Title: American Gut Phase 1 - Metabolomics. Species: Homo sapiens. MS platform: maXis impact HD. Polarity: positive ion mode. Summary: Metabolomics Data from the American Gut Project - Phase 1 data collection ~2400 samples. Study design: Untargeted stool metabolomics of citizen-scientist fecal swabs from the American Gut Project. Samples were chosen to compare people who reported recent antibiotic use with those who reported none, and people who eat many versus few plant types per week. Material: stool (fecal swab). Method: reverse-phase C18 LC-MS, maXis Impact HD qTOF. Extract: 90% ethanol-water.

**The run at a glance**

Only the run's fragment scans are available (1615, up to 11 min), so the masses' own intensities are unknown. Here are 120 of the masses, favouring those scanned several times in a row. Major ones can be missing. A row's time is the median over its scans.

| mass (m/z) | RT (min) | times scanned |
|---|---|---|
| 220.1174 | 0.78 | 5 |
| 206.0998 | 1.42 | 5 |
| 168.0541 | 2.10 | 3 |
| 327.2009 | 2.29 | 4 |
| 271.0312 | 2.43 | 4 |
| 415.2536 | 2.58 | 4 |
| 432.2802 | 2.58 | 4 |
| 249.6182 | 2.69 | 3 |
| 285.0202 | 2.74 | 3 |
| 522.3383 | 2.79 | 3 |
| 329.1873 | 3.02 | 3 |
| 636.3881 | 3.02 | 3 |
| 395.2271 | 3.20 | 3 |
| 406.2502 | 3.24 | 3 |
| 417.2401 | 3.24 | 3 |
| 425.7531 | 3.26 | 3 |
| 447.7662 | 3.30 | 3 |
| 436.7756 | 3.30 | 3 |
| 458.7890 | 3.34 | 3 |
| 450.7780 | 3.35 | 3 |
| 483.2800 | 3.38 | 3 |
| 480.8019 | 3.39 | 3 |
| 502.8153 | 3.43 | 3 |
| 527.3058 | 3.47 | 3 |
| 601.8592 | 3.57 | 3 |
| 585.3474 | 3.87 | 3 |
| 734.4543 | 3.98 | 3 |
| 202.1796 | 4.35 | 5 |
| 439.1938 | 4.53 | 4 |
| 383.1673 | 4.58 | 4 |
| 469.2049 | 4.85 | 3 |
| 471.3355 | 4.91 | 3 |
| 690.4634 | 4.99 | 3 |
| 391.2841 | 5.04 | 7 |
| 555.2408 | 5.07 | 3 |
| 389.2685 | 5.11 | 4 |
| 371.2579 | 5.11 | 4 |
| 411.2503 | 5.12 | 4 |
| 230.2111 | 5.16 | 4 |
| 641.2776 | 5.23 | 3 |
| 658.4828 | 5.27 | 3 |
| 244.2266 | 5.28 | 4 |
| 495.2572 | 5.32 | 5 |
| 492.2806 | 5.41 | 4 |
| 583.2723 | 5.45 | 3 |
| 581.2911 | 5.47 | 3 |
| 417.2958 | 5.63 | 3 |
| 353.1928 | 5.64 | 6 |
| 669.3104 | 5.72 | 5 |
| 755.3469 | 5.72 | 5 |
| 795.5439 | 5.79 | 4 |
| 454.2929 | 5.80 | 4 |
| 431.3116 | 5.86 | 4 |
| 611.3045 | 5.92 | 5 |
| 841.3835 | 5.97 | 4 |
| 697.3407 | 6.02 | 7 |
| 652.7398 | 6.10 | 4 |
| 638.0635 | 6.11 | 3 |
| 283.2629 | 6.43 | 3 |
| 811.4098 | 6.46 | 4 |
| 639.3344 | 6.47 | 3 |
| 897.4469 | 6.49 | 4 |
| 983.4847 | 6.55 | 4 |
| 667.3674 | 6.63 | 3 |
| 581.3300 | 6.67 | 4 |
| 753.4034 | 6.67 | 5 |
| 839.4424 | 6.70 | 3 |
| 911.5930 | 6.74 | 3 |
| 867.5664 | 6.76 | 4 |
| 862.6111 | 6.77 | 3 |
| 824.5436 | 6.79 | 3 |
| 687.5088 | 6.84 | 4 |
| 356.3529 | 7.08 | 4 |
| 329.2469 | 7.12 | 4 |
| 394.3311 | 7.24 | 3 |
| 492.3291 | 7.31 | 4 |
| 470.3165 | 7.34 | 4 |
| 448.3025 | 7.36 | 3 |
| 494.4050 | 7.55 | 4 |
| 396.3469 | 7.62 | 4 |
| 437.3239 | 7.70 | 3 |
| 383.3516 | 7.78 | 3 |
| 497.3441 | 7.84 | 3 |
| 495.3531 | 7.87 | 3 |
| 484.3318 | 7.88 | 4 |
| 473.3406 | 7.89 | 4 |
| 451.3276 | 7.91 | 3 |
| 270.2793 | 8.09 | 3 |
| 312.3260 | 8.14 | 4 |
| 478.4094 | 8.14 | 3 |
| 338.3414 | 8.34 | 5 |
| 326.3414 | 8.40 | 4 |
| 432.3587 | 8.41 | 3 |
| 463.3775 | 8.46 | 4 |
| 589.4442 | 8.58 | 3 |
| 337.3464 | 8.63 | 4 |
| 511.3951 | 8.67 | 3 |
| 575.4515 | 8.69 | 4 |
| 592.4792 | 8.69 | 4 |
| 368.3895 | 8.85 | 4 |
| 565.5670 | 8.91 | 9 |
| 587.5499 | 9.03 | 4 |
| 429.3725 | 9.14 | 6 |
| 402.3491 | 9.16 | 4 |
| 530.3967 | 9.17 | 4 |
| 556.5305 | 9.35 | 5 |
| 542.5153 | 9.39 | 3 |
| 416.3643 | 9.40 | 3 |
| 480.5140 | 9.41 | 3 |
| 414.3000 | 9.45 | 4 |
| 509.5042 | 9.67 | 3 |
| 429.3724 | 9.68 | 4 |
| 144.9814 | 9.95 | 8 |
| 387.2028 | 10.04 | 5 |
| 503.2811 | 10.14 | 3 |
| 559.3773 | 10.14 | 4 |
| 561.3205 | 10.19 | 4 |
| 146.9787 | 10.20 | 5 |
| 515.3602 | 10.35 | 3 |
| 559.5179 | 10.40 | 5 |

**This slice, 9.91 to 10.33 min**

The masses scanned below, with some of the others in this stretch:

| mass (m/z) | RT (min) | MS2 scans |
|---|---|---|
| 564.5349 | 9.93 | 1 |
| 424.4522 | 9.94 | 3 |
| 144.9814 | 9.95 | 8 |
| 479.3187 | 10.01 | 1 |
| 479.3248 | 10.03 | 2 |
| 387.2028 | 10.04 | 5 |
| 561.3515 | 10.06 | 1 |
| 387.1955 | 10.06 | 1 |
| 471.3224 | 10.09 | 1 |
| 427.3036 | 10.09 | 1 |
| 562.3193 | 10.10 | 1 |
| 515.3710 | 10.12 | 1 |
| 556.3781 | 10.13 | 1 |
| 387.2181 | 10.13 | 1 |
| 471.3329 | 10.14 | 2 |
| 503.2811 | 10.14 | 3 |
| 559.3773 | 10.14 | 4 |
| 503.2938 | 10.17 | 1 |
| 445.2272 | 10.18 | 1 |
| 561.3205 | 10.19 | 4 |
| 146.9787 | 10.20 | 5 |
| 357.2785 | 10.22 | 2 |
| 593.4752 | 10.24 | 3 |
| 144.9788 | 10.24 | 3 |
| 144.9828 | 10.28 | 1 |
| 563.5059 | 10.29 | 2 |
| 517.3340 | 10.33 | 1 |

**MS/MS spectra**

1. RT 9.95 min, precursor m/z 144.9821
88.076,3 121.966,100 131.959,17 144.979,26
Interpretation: Tentative composition C5H2N2NaS+. This scan alone may not settle the call. Much of the strong signal is not assigned to this ion.

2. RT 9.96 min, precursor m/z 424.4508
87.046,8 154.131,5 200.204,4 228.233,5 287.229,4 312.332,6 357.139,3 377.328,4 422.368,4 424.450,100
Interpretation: Tentative composition C28H58NO+. This scan alone may not settle the call.

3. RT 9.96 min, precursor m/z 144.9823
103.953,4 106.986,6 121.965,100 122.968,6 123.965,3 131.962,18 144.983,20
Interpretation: Reads as inorganic or metal-containing ion.

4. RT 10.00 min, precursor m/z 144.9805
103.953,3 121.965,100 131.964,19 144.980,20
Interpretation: Reads as inorganic or metal-containing ion.

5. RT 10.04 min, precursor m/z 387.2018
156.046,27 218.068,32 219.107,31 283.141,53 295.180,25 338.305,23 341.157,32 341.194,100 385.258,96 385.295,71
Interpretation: Mass differences fit CH2O2 to 341.194, C2H6O to 341.157.

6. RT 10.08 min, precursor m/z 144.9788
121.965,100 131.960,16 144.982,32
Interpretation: Reads as inorganic or metal-containing ion. This scan alone may not settle the call.

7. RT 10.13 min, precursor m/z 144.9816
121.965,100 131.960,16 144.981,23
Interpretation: Reads as inorganic or metal-containing ion.

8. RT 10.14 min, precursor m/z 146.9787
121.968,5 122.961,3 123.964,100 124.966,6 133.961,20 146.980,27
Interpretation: Reads as inorganic or metal-containing ion.

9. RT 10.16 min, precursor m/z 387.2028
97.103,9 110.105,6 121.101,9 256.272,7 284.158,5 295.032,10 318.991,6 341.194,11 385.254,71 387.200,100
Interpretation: Mass differences fit CH2O2 to 341.194. Low-mass fragments fit 121.101 C9H13+.

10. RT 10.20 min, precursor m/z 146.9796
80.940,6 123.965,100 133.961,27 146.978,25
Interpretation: Reads as inorganic or metal-containing ion.

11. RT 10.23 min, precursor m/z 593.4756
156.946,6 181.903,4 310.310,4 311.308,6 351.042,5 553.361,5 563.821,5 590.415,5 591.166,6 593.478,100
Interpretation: Tentative composition C36H65O6+. This scan alone may not settle the call.

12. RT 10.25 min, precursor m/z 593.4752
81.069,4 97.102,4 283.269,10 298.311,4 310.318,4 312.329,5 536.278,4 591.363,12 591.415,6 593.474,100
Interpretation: Tentative composition C36H65O6+. This scan alone may not settle the call.

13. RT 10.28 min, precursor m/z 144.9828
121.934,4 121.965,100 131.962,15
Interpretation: Reads as inorganic or metal-containing ion.

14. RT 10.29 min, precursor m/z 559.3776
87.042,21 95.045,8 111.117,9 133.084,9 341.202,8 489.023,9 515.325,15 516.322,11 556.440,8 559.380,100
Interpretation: Low-mass fragments fit 111.117 C8H15+.

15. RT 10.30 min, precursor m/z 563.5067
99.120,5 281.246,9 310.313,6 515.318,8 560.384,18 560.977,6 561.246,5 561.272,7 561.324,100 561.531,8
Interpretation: Ion formula C36H67O4+; adduct and structure open. This scan alone may not settle the call. Much of the strong signal is not assigned to this ion.

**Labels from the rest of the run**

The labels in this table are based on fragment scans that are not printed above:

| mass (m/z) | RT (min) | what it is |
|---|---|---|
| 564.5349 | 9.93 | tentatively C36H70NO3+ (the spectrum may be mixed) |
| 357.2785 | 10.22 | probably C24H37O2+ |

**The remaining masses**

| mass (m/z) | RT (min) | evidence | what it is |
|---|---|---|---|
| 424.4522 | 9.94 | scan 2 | tentatively C28H58NO+ |
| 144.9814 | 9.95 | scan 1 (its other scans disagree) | tentatively C5H2N2NaS+ (the spectrum may be mixed) |
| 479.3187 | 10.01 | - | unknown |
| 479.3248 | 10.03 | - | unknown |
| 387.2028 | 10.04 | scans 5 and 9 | unknown |
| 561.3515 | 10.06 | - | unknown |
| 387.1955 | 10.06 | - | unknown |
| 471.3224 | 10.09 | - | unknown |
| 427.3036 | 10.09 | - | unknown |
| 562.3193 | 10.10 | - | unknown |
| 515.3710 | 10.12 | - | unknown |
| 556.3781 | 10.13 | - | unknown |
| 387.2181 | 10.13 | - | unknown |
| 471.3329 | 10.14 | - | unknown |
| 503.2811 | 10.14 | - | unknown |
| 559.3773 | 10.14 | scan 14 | unknown |
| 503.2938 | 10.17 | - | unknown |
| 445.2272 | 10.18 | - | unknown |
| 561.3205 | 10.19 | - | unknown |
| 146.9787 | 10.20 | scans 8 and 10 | probably an inorganic or metal-containing ion |
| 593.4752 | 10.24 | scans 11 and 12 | tentatively C36H65O6+ |
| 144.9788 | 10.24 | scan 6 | probably an inorganic or metal-containing ion |
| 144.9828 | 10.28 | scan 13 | probably an inorganic or metal-containing ion |
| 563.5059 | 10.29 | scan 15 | probably C36H67O4+ (the spectrum may be mixed) |
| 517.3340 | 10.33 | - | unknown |